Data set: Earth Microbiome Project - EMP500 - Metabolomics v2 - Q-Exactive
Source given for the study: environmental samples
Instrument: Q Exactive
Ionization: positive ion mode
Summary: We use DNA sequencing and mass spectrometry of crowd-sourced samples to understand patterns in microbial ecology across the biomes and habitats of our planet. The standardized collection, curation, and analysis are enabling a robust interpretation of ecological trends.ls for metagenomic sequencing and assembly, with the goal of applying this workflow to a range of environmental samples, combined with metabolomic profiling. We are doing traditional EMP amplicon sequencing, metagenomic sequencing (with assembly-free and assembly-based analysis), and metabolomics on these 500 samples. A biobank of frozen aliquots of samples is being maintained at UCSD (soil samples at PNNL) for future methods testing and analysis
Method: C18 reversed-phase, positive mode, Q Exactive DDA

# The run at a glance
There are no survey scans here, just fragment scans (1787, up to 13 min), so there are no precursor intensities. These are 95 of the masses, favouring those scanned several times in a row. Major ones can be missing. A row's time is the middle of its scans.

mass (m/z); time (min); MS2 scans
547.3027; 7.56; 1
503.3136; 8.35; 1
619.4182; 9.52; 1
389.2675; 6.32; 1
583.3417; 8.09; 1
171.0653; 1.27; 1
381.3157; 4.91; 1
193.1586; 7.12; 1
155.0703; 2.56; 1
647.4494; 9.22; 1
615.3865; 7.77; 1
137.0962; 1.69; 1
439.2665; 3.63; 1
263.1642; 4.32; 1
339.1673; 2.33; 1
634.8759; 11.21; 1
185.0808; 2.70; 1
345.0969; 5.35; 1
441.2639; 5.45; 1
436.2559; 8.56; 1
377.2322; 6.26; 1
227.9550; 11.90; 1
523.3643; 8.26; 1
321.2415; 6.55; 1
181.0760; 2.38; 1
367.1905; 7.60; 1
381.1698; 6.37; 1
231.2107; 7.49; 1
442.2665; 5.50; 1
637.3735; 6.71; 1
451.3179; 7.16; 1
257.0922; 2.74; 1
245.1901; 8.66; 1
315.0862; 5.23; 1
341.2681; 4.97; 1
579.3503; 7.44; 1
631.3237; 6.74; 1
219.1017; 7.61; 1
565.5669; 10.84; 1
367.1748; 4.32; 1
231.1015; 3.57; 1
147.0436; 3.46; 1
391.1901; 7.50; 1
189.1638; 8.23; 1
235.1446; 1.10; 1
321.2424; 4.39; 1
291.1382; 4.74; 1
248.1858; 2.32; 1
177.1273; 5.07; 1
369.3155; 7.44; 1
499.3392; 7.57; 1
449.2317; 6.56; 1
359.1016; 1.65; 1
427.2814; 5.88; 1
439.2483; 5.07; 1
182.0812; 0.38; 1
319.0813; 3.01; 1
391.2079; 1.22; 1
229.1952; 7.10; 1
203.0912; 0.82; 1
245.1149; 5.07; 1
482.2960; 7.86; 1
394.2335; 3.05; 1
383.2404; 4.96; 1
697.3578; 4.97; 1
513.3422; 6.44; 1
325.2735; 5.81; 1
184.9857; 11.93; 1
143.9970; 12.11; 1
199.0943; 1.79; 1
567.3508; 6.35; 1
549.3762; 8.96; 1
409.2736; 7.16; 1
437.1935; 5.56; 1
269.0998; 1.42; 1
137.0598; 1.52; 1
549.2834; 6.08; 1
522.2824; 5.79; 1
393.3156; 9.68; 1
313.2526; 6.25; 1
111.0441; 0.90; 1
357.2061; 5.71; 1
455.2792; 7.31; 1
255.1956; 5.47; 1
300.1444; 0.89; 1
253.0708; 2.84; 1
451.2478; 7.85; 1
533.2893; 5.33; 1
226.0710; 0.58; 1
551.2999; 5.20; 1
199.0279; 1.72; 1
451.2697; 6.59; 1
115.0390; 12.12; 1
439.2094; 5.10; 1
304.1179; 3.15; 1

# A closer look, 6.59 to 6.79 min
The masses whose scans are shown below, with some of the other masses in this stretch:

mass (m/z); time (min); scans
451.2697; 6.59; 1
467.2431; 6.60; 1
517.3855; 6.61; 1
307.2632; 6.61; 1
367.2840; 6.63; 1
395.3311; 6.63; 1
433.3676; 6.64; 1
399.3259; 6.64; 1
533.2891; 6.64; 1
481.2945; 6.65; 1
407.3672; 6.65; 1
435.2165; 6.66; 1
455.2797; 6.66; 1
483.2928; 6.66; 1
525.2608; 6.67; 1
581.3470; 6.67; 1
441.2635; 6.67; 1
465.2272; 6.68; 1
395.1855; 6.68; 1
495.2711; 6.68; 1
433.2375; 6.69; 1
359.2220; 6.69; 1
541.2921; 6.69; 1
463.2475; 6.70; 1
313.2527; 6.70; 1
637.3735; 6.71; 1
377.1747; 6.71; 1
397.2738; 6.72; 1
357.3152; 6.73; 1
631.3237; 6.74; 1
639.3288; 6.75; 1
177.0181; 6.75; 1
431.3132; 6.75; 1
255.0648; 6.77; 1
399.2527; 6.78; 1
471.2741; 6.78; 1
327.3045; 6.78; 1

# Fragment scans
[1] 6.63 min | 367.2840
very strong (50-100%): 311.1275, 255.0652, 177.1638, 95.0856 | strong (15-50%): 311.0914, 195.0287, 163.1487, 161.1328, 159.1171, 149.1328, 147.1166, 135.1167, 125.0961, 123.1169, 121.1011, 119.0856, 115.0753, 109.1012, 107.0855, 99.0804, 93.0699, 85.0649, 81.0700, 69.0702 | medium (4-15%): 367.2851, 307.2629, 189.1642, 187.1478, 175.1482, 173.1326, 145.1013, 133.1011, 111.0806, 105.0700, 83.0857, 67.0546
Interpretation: C22H39O4+; most likely C22H38O4 as [M+H]+. No structure assigned. This scan alone may not settle the call. Confidence 0.85.
Peak assignments:
  67.0546 C5H7+
  69.0702 C5H9+
  81.0700 C6H9+
  83.0857 C6H11+
  85.0649 C5H9O+
  93.0699 C7H9+
  95.0856 C7H11+
  99.0804 C6H11O+
  105.0700 C8H9+
  107.0855 C8H11+
  109.1012 C8H13+
  111.0806 C7H11O+
  115.0753 C6H11O2+
  119.0856 C9H11+
  123.1169 C9H15+
  125.0961 C8H13O+
  145.1013 C11H13+
  147.1166 C11H15+
  149.1328 C11H17+
  159.1171 C12H15+
  161.1328 C12H17+
  163.1487 C12H19+
  173.1326 C13H17+
  175.1482 C13H19+
  177.1638 C13H21+
  187.1478 C14H19+
  189.1642 C14H21+
  307.2629 C20H35O2+
  367.2851 C22H39O4+ (precursor)

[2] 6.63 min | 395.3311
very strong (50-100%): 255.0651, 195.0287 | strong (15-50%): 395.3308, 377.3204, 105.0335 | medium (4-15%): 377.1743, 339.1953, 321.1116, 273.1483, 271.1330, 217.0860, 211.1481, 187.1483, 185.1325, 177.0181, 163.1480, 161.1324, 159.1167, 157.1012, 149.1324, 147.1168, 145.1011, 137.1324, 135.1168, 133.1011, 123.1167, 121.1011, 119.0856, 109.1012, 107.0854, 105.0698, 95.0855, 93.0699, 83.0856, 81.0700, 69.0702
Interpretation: Tentative composition C28H43O+. Some main peaks are unassigned, so the spectrum may be mixed.

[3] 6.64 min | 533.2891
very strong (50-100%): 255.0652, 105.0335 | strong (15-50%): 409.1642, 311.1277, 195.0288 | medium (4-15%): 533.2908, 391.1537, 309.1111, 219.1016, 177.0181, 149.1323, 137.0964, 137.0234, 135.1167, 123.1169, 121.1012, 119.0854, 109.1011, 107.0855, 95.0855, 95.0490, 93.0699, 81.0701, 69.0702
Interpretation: C33H41O6+; most likely C33H40O6 as [M+H]+. No structure assigned. Confidence 0.77.
Peak assignments:
  69.0702 C5H9+
  81.0701 C6H9+
  93.0699 C7H9+
  95.0490 C6H7O+
  95.0855 C7H11+
  105.0335 C7H5O+
  107.0855 C8H11+
  109.1011 C8H13+
  119.0854 C9H11+
  123.1169 C9H15+
  137.0234 C7H5O3+
  137.0964 C9H13O+
  149.1323 C11H17+
  177.0181 C9H5O4+
  195.0288 C9H7O5+
  219.1016 C13H15O3+
  255.0652 C15H11O4+
  311.1277 C19H19O4+
  391.1537 C24H23O5+
  409.1642 C24H25O6+
  533.2908 C33H41O6+ (precursor)

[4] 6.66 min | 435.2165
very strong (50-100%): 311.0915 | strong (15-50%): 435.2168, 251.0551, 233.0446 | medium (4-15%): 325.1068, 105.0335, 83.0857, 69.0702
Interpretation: Tentative composition C27H31O5+. Confidence 0.76.
Peak assignments:
  69.0702 C5H9+
  83.0857 C6H11+
  105.0335 C7H5O+
  233.0446 C12H9O5+
  311.0915 C18H15O5+
  325.1068 C19H17O5+
  435.2168 C27H31O5+ (precursor)

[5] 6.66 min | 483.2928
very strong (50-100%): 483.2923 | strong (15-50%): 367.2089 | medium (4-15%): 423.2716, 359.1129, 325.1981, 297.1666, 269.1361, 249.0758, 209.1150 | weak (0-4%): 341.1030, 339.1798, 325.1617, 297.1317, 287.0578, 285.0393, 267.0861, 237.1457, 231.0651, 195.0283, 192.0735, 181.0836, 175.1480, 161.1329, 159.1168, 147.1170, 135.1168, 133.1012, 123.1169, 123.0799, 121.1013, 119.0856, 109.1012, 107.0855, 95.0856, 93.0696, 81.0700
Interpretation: C24H44NaO8+; most likely C24H44O8 as [M+Na]+. No structure assigned. This scan alone may not settle the call. Confidence 0.90.
Peak assignments:
  81.0700 C6H9+
  93.0696 C7H9+
  95.0856 C7H11+
  107.0855 C8H11+
  109.1012 C8H13+
  119.0856 C9H11+
  123.0799 C8H11O+
  123.1169 C9H15+
  147.1170 C11H15+
  159.1168 C12H15+
  161.1329 C12H17+
  175.1480 C13H19+
  181.0836 C8H14NaO3+
  195.0283 C9H7O5+
  209.1150 C10H18NaO3+
  237.1457 C12H22NaO3+
  269.1361 C12H22NaO5+
  297.1317 C13H22NaO6+
  297.1666 C14H26NaO5+
  325.1617 C15H26NaO6+
  325.1981 C16H30NaO5+
  367.2089 C18H32NaO6+
  423.2716 C22H40NaO6+
  483.2923 C24H44NaO8+ (precursor)

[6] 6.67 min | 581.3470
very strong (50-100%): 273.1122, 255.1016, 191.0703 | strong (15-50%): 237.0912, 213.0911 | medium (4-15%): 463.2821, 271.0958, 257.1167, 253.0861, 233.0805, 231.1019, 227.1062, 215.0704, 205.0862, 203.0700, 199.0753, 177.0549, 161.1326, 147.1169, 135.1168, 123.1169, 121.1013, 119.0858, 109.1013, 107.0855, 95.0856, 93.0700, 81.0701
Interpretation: Tentative composition C35H49O7+. Confidence 0.53.
Peak assignments:
  81.0701 C6H9+
  93.0700 C7H9+
  95.0856 C7H11+
  107.0855 C8H11+
  109.1013 C8H13+
  119.0858 C9H11+
  123.1169 C9H15+
  147.1169 C11H15+
  161.1326 C12H17+
  177.0549 C10H9O3+
  191.0703 C11H11O3+
  199.0753 C13H11O2+
  203.0700 C12H11O3+
  205.0862 C12H13O3+
  213.0911 C14H13O2+
  215.0704 C13H11O3+
  227.1062 C15H15O2+
  231.1019 C14H15O3+
  233.0805 C13H13O4+
  237.0912 C16H13O2+
  253.0861 C16H13O3+
  255.1016 C16H15O3+
  257.1167 C16H17O3+
  271.0958 C16H15O4+
  273.1122 C16H17O4+

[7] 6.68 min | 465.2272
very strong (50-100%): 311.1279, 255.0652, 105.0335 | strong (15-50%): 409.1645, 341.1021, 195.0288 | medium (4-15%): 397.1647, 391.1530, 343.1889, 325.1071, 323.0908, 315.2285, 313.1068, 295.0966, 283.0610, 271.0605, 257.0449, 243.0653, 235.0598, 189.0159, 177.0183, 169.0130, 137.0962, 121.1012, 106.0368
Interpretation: The ion is C28H33O6+. Confidence 0.93.
Peak assignments:
  105.0335 C7H5O+
  137.0962 C9H13O+
  169.0130 C7H5O5+
  177.0183 C9H5O4+
  195.0288 C9H7O5+
  235.0598 C12H11O5+
  243.0653 C14H11O4+
  255.0652 C15H11O4+
  257.0449 C14H9O5+
  271.0605 C15H11O5+
  283.0610 C16H11O5+
  295.0966 C18H15O4+
  311.1279 C19H19O4+
  313.1068 C18H17O5+
  323.0908 C19H15O5+
  325.1071 C19H17O5+
  341.1021 C19H17O6+
  391.1530 C24H23O5+
  397.1647 C23H25O6+
  409.1645 C24H25O6+

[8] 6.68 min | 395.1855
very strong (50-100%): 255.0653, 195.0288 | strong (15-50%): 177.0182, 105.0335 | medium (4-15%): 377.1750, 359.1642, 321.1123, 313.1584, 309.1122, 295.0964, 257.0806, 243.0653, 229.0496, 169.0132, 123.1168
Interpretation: The ion is C24H27O5+. Confidence 0.91.
Peak assignments:
  105.0335 C7H5O+
  123.1168 C9H15+
  169.0132 C7H5O5+
  177.0182 C9H5O4+
  195.0288 C9H7O5+
  229.0496 C13H9O4+
  243.0653 C14H11O4+
  255.0653 C15H11O4+
  257.0806 C15H13O4+
  295.0964 C18H15O4+
  309.1122 C19H17O4+
  313.1584 C23H21O+
  321.1123 C20H17O4+
  359.1642 C24H23O3+
  377.1750 C24H25O4+

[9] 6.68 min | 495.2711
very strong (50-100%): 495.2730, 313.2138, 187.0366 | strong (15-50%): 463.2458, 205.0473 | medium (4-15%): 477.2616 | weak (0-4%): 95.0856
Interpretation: C28H40NaO6+; most likely C28H40O6 as [M+Na]+. No structure assigned. Confidence 0.96.
Peak assignments:
  95.0856 C7H11+
  187.0366 C9H8NaO3+
  205.0473 C9H10NaO4+
  313.2138 C19H30NaO2+
  463.2458 C27H36NaO5+
  477.2616 C28H38NaO5+
  495.2730 C28H40NaO6+ (precursor)

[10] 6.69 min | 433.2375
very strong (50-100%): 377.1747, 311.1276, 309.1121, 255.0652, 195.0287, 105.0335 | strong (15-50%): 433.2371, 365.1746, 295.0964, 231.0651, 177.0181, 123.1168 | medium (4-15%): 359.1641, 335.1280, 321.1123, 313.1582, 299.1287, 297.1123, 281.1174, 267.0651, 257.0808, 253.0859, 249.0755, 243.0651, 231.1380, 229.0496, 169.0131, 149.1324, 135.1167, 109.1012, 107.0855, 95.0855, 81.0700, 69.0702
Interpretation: Tentative composition C28H33O4+. Confidence 0.74.
Peak assignments:
  69.0702 C5H9+
  81.0700 C6H9+
  95.0855 C7H11+
  105.0335 C7H5O+
  107.0855 C8H11+
  109.1012 C8H13+
  123.1168 C9H15+
  149.1324 C11H17+
  177.0181 C9H5O4+
  229.0496 C13H9O4+
  231.0651 C13H11O4+
  231.1380 C15H19O2+
  243.0651 C14H11O4+
  253.0859 C16H13O3+
  255.0652 C15H11O4+
  257.0808 C15H13O4+
  267.0651 C16H11O4+
  281.1174 C18H17O3+
  295.0964 C18H15O4+
  297.1123 C18H17O4+
  299.1287 C18H19O4+
  309.1121 C19H17O4+
  311.1276 C19H19O4+
  313.1582 C23H21O+
  321.1123 C20H17O4+
  335.1280 C21H19O4+
  359.1641 C24H23O3+
  365.1746 C23H25O4+
  377.1747 C24H25O4+
  433.2371 C28H33O4+ (precursor)

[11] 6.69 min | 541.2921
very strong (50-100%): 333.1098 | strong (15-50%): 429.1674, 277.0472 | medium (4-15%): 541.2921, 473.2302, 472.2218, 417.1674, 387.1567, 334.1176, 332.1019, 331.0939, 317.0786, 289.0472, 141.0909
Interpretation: C33H42NaO5+; most likely C33H42O5 as [M+Na]+. No structure assigned. This ion alone may not settle the call. Confidence 0.76.
Peak assignments:
  141.0909 C8H13O2+
  277.0472 C15H10NaO4+
  289.0472 C16H10NaO4+
  317.0786 C18H14NaO4+
  331.0939 C19H16NaO4+
  332.1019 C19H17NaO4+•
  333.1098 C19H18NaO4+
  387.1567 C23H24NaO4+
  417.1674 C24H26NaO5+
  429.1674 C25H26NaO5+
  472.2218 C28H33NaO5+•
  473.2302 C28H34NaO5+
  541.2921 C33H42NaO5+ (precursor)

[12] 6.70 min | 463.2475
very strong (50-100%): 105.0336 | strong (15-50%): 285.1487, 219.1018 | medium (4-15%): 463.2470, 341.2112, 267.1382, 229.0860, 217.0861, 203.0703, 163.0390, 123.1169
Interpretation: Candidate ion formulas, none certain: C29H35O5+, score 0.82; C21H39N2O7S+, score 0.18. Assuming C29H35O5+: assigned product ions: 341.2112 C22H29O3+, 285.1487 C18H21O3+, 267.1382 C18H19O2+, 229.0860 C14H13O3+, 219.1018 C13H15O3+, 217.0861 C13H13O3+, 203.0703 C12H11O3+, 163.0390 C9H7O3+, 123.1169 C9H15+, 105.0336 C7H5O+.

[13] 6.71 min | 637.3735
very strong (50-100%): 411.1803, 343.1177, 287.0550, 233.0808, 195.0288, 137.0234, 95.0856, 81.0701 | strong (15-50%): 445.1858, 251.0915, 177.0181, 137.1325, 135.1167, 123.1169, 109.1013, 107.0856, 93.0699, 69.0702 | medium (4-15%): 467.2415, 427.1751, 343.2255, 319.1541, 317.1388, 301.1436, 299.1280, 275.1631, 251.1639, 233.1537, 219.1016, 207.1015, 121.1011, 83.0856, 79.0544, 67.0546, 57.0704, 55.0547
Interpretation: C38H53O8+; most likely C38H52O8 as [M+H]+. No structure assigned. Confidence 0.97.
Peak assignments:
  55.0547 C4H7+
  57.0704 C4H9+
  67.0546 C5H7+
  69.0702 C5H9+
  79.0544 C6H7+
  81.0701 C6H9+
  83.0856 C6H11+
  93.0699 C7H9+
  95.0856 C7H11+
  107.0856 C8H11+
  109.1013 C8H13+
  123.1169 C9H15+
  137.0234 C7H5O3+
  137.1325 C10H17+
  177.0181 C9H5O4+
  195.0288 C9H7O5+
  207.1015 C12H15O3+
  219.1016 C13H15O3+
  233.0808 C13H13O4+
  233.1537 C15H21O2+
  251.0915 C13H15O5+
  251.1639 C15H23O3+
  287.0550 C15H11O6+
  299.1280 C18H19O4+
  301.1436 C18H21O4+
  317.1388 C18H21O5+
  319.1541 C18H23O5+
  343.1177 C19H19O6+
  411.1803 C24H27O6+
  427.1751 C24H27O7+
  445.1858 C24H29O8+
  467.2415 C28H35O6+

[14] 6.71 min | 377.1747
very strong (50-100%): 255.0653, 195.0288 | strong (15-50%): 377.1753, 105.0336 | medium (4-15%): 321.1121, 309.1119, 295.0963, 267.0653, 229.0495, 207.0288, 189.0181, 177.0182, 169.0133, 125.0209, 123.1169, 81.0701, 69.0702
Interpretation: The ion is C24H25O4+. Confidence 0.93.
Peak assignments:
  69.0702 C5H9+
  81.0701 C6H9+
  105.0336 C7H5O+
  123.1169 C9H15+
  177.0182 C9H5O4+
  229.0495 C13H9O4+
  255.0653 C15H11O4+
  267.0653 C16H11O4+
  295.0963 C18H15O4+
  309.1119 C19H17O4+
  321.1121 C20H17O4+
  377.1753 C24H25O4+ (precursor)

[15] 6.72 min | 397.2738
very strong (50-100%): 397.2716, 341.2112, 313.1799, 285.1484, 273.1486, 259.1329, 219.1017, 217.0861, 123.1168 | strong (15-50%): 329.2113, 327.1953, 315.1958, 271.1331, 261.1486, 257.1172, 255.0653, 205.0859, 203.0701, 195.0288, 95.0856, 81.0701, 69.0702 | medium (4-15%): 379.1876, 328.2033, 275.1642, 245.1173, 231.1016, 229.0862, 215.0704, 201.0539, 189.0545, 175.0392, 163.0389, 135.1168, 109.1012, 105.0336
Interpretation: Tentative composition C26H37O3+. Confidence 0.85.
Peak assignments:
  69.0702 C5H9+
  81.0701 C6H9+
  95.0856 C7H11+
  105.0336 C7H5O+
  109.1012 C8H13+
  123.1168 C9H15+
  163.0389 C9H7O3+
  175.0392 C10H7O3+
  189.0545 C11H9O3+
  201.0539 C12H9O3+
  203.0701 C12H11O3+
  205.0859 C12H13O3+
  215.0704 C13H11O3+
  217.0861 C13H13O3+
  219.1017 C13H15O3+
  229.0862 C14H13O3+
  231.1016 C14H15O3+
  245.1173 C15H17O3+
  257.1172 C16H17O3+
  259.1329 C16H19O3+
  261.1486 C16H21O3+
  271.1331 C17H19O3+
  273.1486 C17H21O3+
  275.1642 C17H23O3+
  285.1484 C18H21O3+
  313.1799 C20H25O3+
  315.1958 C20H27O3+
  327.1953 C21H27O3+
  328.2033 C21H28O3+•
  329.2113 C21H29O3+
  341.2112 C22H29O3+
  397.2716 C26H37O3+ (precursor)

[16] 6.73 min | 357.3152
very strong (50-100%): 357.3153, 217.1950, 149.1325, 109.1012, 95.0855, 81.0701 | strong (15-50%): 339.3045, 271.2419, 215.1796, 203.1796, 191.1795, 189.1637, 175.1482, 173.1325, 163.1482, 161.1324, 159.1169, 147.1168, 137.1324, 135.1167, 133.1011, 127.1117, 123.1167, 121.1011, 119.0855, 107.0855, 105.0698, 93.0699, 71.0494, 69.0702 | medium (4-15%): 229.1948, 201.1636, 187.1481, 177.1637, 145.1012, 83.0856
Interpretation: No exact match. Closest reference: 24(S)-hydroxycholesterol, CC(C)C(O)CCC(C)C1CCC2C3CC=C4CC(O)CCC4(C)C3CCC12C ([M+H-H2O]+ 385.3465), shifted by -28.0313 (-C2H4). 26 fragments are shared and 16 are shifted. Ion formula C25H41O+.
Peak assignments:
  69.0702 C5H9+
  71.0494 C4H7O+
  81.0701 C6H9+
  83.0856 C6H11+
  93.0699 C7H9+
  95.0855 C7H11+
  105.0698 C8H9+
  107.0855 C8H11+
  109.1012 C8H13+
  119.0855 C9H11+
  123.1167 C9H15+
  127.1117 C8H15O+
  137.1324 C10H17+
  145.1012 C11H13+
  147.1168 C11H15+
  149.1325 C11H17+
  159.1169 C12H15+
  161.1324 C12H17+
  163.1482 C12H19+
  173.1325 C13H17+
  175.1482 C13H19+
  177.1637 C13H21+
  187.1481 C14H19+
  189.1637 C14H21+
  191.1795 C14H23+
  201.1636 C15H21+
  203.1796 C15H23+
  215.1796 C16H23+
  217.1950 C16H25+
  229.1948 C17H25+
  271.2419 C20H31+
  339.3045 C25H39+
  357.3153 C25H41O+ (precursor)

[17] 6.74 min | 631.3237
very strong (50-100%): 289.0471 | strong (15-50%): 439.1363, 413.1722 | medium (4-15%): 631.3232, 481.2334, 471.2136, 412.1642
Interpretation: Candidate ion formulas, none certain: C36H48NaO8+, score 0.55. If right, neutral C36H48O8, [M+Na]+. Assuming C36H48NaO8+: assigned ions: 481.2334 C30H34NaO4+, 471.2136 C28H32NaO5+, 439.1363 C22H24NaO8+, 413.1722 C25H26NaO4+, 289.0471 C16H10NaO4+.

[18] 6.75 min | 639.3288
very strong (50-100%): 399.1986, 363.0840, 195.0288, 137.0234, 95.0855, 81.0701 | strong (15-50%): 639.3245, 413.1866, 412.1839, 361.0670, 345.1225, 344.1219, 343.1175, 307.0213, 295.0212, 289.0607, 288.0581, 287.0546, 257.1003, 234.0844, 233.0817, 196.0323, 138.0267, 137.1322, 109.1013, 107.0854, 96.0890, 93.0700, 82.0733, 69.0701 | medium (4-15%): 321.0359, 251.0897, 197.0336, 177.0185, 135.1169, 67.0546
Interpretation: Small ions: 137.1322 C10H17+, 109.1013 C8H13+, 107.0854 C8H11+, 95.0855 C7H11+, 93.0700 C7H9+, 81.0701 C6H9+, 69.0701 C5H9+, 67.0546 C5H7+.

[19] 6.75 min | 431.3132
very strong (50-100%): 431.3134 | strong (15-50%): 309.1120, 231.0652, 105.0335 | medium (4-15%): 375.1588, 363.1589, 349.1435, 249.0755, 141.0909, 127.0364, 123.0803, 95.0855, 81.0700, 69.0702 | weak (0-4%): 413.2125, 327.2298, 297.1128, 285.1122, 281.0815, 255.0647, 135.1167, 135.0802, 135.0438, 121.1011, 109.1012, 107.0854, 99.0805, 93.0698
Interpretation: Small ions: 141.0909 C8H13O2+, 135.0802 C9H11O+, 123.0803 C8H11O+, 109.1012 C8H13+, 107.0854 C8H11+, 99.0805 C6H11O+, 95.0855 C7H11+, 93.0698 C7H9+, 81.0700 C6H9+, 69.0702 C5H9+.

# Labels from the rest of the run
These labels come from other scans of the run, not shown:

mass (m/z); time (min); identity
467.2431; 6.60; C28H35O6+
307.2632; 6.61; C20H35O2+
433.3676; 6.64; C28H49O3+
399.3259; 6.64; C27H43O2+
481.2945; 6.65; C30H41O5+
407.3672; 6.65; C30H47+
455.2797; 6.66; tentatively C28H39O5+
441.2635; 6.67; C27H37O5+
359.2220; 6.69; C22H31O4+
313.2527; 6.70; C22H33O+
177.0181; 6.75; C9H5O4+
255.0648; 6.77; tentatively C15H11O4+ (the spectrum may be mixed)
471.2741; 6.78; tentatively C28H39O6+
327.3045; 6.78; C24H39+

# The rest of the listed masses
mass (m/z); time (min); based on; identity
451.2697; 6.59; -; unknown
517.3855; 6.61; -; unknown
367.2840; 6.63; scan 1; probably C22H38O4 [M+H]+
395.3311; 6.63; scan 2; tentatively C28H43O+ (the spectrum may be mixed)
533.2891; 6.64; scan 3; probably C33H40O6 [M+H]+
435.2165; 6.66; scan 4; tentatively C27H31O5+
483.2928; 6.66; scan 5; probably C24H44O8 [M+Na]+
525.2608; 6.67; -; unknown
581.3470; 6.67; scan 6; tentatively C35H49O7+
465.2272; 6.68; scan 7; C28H33O6+
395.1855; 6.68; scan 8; C24H27O5+
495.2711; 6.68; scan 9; probably C28H40O6 [M+Na]+
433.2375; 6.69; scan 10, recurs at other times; tentatively C28H33O4+ (perhaps background, or a peak's tail)
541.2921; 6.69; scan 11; probably C33H42O5 [M+Na]+
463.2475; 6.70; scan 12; unknown
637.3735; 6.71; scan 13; probably C38H52O8 [M+H]+
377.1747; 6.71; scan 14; C24H25O4+
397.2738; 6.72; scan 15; tentatively C26H37O3+
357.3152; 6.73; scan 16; C25H41O+
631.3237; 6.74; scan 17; unknown
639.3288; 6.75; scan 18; unknown
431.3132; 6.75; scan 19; unknown
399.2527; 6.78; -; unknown